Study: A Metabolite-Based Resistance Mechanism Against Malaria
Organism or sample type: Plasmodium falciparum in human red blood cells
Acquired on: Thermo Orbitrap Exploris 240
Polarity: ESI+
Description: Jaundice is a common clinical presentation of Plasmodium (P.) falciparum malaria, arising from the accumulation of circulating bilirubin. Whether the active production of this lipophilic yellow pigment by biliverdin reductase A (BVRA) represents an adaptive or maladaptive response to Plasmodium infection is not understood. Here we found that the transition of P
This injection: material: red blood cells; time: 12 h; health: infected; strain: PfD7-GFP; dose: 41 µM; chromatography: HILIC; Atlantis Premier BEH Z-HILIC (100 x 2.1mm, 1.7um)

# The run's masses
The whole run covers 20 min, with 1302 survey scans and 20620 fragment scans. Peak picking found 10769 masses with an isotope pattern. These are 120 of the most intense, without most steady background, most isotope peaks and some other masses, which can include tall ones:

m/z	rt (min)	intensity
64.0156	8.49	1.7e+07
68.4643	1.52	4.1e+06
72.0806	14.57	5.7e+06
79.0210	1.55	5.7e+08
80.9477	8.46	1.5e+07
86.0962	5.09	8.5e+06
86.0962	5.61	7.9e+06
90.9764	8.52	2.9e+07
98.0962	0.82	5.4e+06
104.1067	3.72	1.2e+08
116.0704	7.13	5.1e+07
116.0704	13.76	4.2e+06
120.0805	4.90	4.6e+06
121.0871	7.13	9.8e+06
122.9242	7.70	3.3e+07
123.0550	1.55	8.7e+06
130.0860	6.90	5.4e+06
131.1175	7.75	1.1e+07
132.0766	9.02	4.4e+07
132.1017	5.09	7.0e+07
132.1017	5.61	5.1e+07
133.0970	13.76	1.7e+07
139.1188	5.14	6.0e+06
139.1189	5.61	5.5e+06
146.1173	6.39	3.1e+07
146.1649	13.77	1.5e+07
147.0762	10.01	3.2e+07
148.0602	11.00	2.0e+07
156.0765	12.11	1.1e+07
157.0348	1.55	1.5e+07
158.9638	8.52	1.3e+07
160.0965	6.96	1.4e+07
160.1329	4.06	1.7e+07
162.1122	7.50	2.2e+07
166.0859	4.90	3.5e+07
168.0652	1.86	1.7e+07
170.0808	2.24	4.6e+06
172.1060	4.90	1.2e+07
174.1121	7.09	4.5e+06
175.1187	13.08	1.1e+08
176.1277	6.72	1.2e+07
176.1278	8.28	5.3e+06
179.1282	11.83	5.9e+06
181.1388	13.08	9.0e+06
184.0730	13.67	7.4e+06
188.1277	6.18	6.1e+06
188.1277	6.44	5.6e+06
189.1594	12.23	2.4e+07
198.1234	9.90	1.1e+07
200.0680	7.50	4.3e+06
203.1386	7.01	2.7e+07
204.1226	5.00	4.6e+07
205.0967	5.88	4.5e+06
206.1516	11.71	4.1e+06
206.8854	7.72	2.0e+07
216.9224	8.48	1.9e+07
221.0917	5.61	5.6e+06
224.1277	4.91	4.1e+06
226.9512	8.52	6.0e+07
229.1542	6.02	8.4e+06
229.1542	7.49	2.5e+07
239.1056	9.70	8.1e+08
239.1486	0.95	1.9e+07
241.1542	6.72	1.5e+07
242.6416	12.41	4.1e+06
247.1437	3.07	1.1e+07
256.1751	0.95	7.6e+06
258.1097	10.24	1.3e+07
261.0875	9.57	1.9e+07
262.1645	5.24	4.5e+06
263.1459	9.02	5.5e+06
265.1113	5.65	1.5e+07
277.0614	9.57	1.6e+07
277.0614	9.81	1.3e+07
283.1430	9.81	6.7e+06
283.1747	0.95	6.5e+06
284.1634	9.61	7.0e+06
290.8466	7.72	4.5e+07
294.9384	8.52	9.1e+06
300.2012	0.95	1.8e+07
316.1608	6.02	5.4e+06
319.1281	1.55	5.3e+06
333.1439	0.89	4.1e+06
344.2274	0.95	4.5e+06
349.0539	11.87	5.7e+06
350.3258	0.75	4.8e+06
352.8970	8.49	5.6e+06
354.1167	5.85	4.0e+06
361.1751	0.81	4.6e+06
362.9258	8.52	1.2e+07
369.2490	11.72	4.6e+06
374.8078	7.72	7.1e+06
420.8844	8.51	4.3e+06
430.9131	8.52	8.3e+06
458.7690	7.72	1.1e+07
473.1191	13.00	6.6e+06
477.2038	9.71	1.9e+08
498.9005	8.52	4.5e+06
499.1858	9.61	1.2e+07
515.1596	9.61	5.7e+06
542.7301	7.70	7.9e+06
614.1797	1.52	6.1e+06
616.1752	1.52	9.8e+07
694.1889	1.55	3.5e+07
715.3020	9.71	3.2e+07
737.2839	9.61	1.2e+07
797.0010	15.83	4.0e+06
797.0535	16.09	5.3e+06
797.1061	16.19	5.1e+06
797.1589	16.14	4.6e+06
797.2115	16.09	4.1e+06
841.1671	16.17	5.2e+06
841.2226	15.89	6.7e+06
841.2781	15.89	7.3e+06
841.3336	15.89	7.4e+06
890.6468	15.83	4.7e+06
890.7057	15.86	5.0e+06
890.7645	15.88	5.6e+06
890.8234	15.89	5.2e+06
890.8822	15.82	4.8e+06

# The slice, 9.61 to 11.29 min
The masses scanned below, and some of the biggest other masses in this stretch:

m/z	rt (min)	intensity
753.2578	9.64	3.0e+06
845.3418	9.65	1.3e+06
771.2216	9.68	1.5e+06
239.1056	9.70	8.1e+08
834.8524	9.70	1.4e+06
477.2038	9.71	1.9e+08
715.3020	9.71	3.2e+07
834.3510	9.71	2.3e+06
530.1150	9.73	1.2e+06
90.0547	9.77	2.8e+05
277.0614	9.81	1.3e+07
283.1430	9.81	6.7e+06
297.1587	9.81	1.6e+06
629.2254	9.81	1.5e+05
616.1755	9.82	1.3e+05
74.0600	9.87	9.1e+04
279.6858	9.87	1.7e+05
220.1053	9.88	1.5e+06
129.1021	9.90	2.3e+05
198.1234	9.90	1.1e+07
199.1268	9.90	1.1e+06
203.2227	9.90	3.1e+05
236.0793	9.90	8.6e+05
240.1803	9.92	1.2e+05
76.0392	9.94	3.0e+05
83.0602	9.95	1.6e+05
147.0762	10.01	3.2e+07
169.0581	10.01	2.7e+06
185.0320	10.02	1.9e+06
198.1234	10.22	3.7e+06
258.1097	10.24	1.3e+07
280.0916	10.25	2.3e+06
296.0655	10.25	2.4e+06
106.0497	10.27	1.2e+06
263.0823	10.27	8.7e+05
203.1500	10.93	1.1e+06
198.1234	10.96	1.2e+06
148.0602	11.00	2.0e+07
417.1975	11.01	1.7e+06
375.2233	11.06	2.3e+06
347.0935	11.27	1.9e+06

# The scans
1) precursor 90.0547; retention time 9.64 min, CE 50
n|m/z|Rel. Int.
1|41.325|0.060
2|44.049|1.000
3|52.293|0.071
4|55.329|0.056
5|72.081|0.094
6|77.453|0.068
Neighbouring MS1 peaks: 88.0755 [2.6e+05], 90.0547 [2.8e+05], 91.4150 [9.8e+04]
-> [M+H]+ of C3H7NO2; best candidate, uncertain: Alanine, CC(N)C(=O)O. Likely class: Carboxylic acids and derivatives.
Structure candidates for C3H7NO2 [M+H]+, most likely first:
Alanine, CC(N)C(=O)O (0.51)
Sarcosine, CNCC(=O)O (0.13)
other (0.36)
Annotated peaks:
44.049: C2H6N+ (CH2O2 lost)

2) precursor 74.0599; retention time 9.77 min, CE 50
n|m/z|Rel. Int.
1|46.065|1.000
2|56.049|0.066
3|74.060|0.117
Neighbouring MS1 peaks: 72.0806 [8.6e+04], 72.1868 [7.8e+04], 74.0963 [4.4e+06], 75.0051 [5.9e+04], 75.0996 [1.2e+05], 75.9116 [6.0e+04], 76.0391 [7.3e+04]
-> [M+H]+ of C3H7NO; best candidate, uncertain: Dimethylformamide, CN(C)C=O.
Structure candidates for C3H7NO [M+H]+, most likely first:
Dimethylformamide, CN(C)C=O (0.53)
N-Methylacetamide, CNC(C)=O (0.13)
Aminoacetone, CC(=O)CN (0.04)
Propanamide, CCC(N)=O (0.03)
other (0.27)
Annotated peaks:
46.065: C2H8N+ (CO lost)
56.049: C3H6N+ (H2O lost)
74.060: C3H8NO+ precursor

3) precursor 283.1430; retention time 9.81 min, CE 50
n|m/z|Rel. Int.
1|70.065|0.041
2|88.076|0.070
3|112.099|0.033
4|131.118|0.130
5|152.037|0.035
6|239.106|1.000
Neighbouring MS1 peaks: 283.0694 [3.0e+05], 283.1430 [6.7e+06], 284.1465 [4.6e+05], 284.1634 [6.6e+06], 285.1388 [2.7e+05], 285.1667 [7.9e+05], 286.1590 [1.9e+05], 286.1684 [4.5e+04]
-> Tentative formulas, best first: C17H19N2O2+, score 0.24; C9H23N4O4S+, score 0.10. Small ions: 131.118 C6H15N2O+, 88.076 C4H10NO+.

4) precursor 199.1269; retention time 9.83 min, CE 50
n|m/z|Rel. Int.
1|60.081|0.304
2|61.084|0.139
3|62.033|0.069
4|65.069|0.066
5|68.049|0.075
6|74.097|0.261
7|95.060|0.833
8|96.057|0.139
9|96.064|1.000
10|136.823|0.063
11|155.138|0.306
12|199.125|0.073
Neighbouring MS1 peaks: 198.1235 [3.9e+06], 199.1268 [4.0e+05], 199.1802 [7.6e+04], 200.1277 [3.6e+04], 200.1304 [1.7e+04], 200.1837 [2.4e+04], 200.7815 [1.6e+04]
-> Ion formula C9H16N3O2+; adduct and structure open. Likely class: Carboxylic acids and derivatives. What was isolated is the M+1 isotope of that ion.

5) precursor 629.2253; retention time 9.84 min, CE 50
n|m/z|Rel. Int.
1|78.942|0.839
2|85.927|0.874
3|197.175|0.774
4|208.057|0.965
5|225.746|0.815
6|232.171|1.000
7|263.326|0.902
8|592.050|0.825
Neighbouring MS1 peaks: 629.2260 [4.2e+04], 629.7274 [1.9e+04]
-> Tentative composition C36H34N2NaO7+. Another ion of the same compound would help confirm this. Some main peaks are unassigned, so the spectrum may be mixed.

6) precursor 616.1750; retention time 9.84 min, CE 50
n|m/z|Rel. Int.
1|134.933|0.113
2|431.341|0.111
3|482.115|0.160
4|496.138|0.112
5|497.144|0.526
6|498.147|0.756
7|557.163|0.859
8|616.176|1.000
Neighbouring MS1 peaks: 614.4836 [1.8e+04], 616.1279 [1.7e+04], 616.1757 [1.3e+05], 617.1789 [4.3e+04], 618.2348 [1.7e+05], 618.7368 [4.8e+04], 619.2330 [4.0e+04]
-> Tentative formulas, best first: C35H29F3NO4S+, score 0.26.

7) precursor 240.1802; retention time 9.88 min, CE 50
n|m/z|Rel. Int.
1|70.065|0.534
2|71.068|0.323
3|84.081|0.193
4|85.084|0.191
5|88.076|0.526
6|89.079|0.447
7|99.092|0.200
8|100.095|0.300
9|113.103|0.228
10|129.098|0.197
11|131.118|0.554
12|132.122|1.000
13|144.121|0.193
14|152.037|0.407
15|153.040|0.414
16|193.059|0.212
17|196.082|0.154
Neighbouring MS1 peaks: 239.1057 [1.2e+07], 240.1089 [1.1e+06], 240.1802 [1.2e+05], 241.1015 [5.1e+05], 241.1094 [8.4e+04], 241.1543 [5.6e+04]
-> Small ions: 131.118 C6H15N2O+, 99.092 C5H11N2+. The spectrum may be mixed.

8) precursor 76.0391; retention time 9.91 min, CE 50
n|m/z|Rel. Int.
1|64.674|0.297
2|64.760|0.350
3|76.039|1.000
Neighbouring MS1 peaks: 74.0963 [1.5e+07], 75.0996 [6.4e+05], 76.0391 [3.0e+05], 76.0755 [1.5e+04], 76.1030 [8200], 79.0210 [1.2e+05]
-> Tentative composition C2H6NO2+. This scan alone may not settle the call.

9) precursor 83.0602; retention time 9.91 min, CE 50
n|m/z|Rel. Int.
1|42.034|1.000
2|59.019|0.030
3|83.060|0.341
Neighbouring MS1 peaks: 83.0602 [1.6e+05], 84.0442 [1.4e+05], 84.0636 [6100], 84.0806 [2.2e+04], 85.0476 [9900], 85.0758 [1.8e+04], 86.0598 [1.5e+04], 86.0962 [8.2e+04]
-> Ion formula C4H7N2+; adduct and structure open. This scan alone may not settle the call.
Annotated peaks:
42.034: C2H4N+ (C2H3N lost)
83.060: C4H7N2+ precursor

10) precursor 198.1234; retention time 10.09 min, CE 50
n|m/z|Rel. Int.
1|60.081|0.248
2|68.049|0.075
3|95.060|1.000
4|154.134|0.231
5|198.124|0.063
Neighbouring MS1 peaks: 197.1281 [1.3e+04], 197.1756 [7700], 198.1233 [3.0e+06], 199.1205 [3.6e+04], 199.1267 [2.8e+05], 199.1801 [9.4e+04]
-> Likely Hercynine, C[N+](C)(C)C(Cc1cnc[nH]1)C(=O)[O-] (C9H15N3O2, [M+H]+). Likely class: Carboxylic acids and derivatives.
Structure candidates for C9H15N3O2 [M+H]+, most likely first:
Hercynine, C[N+](C)(C)C(Cc1cnc[nH]1)C(=O)[O-] (0.71)
other (0.29)
Annotated peaks:
60.081: C3H10N+ protonated trimethylamine
68.049: C4H6N+
95.060: C5H7N2+
154.134: C8H16N3+ (CO2 lost)
198.124: C9H16N3O2+ precursor

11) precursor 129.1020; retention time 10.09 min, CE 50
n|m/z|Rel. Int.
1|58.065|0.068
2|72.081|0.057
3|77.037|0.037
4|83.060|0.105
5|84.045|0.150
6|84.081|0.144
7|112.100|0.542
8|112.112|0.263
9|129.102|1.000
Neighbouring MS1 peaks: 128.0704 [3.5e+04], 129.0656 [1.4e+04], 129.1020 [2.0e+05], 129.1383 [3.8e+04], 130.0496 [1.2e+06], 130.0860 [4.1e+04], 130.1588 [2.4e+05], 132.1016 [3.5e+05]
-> Ion C6H13N2O+, likely [M+H]+ of C6H12N2O; structure open.
Annotated peaks:
58.065: C3H8N+ (C3H5NO lost)
72.081: C4H10N+ (C2H3NO lost)
83.060: C4H7N2+ (C2H6O lost)
84.045: C4H6NO+ (C2H7N lost)
84.081: C5H10N+ (CH3NO lost)
129.102: C6H13N2O+ precursor

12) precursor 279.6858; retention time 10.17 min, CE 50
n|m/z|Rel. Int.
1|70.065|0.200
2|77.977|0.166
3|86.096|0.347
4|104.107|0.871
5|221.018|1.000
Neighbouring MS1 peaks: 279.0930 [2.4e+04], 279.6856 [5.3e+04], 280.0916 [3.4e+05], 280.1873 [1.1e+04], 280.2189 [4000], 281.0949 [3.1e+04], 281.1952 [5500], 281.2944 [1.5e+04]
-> Small ions: 70.065 C4H8N+. The spectrum may be mixed.

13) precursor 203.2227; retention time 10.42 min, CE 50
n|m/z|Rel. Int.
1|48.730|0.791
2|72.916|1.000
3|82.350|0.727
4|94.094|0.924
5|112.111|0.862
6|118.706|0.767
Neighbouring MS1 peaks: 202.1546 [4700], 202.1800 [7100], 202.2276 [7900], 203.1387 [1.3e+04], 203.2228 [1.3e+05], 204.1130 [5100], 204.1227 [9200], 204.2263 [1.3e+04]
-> Tentative composition C10H27N4+. Some main peaks are unassigned, so the spectrum may be mixed.

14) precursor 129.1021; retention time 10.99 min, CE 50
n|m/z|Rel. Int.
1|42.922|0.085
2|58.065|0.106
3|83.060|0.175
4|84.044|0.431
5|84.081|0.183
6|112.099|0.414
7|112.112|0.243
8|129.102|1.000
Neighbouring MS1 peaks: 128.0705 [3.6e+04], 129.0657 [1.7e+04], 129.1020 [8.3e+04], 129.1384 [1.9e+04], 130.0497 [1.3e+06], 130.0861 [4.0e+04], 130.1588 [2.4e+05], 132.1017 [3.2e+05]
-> Ion formula C6H13N2O+; adduct and structure open. Possibly formed in the source.
Annotated peaks:
58.065: C3H8N+ (C3H5NO lost)
83.060: C4H7N2+ (C2H6O lost)
84.044: C4H6NO+ (C2H7N lost)
84.081: C5H10N+ (CH3NO lost)
129.102: C6H13N2O+ precursor

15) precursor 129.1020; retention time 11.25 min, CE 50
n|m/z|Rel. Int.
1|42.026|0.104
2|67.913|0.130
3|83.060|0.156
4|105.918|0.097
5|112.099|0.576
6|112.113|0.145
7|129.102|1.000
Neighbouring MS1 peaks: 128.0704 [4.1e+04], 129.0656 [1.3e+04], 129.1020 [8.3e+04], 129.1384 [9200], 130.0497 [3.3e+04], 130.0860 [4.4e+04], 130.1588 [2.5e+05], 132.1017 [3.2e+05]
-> Ion formula C6H13N2O+; adduct and structure open. This scan alone may not settle the call.
Structure candidates for C6H12N2O [M+H]+, most likely first:
N-(3,4,5,6-tetrahydro-2H-azepin-7-yl)hydroxylamine, ONC1=NCCCCC1 (0.25)
other (0.75)
Annotated peaks:
83.060: C4H7N2+ (C2H6O lost)
129.102: C6H13N2O+ precursor

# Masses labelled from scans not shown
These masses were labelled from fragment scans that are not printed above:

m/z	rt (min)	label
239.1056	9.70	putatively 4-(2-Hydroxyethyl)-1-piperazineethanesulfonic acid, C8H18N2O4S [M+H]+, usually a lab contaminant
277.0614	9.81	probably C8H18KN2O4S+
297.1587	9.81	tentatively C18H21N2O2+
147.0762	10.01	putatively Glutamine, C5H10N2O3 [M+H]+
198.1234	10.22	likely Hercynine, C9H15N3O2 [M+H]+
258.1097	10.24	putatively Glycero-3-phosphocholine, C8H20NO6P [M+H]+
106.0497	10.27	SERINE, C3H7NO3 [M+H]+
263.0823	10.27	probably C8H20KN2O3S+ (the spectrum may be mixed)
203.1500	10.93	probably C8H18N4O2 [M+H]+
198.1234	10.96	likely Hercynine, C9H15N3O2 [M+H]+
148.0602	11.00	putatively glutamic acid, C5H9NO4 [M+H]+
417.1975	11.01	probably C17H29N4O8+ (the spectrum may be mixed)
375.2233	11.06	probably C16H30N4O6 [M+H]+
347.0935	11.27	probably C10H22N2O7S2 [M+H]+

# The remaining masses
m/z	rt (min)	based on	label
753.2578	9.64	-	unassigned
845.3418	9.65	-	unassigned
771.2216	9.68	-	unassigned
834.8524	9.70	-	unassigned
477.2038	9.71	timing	probably [2M+H]+ of the molecule that gives 239.1056 (C8H18N2O4S), usually a lab contaminant
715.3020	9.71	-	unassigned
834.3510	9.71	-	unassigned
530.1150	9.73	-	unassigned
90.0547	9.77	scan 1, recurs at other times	tentatively Alanine, C3H7NO2 [M+H]+ (perhaps background, or a peak's tail)
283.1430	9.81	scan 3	unassigned
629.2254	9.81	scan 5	tentatively C36H34N2NaO7+ (the spectrum may be mixed)
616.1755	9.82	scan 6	unassigned
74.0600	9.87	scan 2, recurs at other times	tentatively Dimethylformamide, C3H7NO [M+H]+, usually a lab contaminant (perhaps background, or a peak's tail)
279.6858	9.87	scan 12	unassigned
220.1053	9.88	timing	probably [M+Na]+ of the molecule that gives 198.1234 (likely Hercynine)
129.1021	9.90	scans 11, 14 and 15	probably C6H12N2O [M+H]+
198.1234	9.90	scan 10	likely Hercynine, C9H15N3O2 [M+H]+
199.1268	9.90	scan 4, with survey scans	probably an isotope peak of 198.1234
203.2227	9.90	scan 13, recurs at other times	tentatively C10H27N4+ (the spectrum may be mixed) (perhaps background, or a peak's tail)
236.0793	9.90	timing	probably [M+K]+ of the molecule that gives 198.1234 (likely Hercynine)
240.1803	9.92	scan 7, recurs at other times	unassigned (perhaps background, or a peak's tail)
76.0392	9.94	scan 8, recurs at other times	tentatively C2H6NO2+ (perhaps background, or a peak's tail)
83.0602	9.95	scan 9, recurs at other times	probably C4H7N2+ (perhaps background, or a peak's tail)
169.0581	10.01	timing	probably [M+Na]+ of the molecule that gives 147.0762 (putatively Glutamine)
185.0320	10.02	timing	probably [M+K]+ of the molecule that gives 147.0762 (putatively Glutamine)
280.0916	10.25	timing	probably [M+Na]+ of the molecule that gives 258.1097 (putatively Glycero-3-phosphocholine)
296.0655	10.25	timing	probably [M+K]+ of the molecule that gives 258.1097 (putatively Glycero-3-phosphocholine)

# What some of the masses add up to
- At 9.70 min, 2 masses probably come from one molecule, putatively 4-(2-Hydroxyethyl)-1-piperazineethanesulfonic acid (C8H18N2O4S), usually a lab contaminant: 239.1056 [M+H]+ and 477.2038 [2M+H]+.
- At 9.90 min, 3 masses probably come from one molecule, likely Hercynine (C9H15N3O2): 198.1234 [M+H]+, 220.1053 [M+Na]+ and 236.0793 [M+K]+.
- At 10.01 min, 3 masses probably come from one molecule, putatively Glutamine (C5H10N2O3): 147.0762 [M+H]+, 169.0581 [M+Na]+ and 185.0320 [M+K]+.
- At 10.24 min, 3 masses probably come from one molecule, putatively Glycero-3-phosphocholine (C8H20NO6P): 258.1097 [M+H]+, 280.0916 [M+Na]+ and 296.0655 [M+K]+.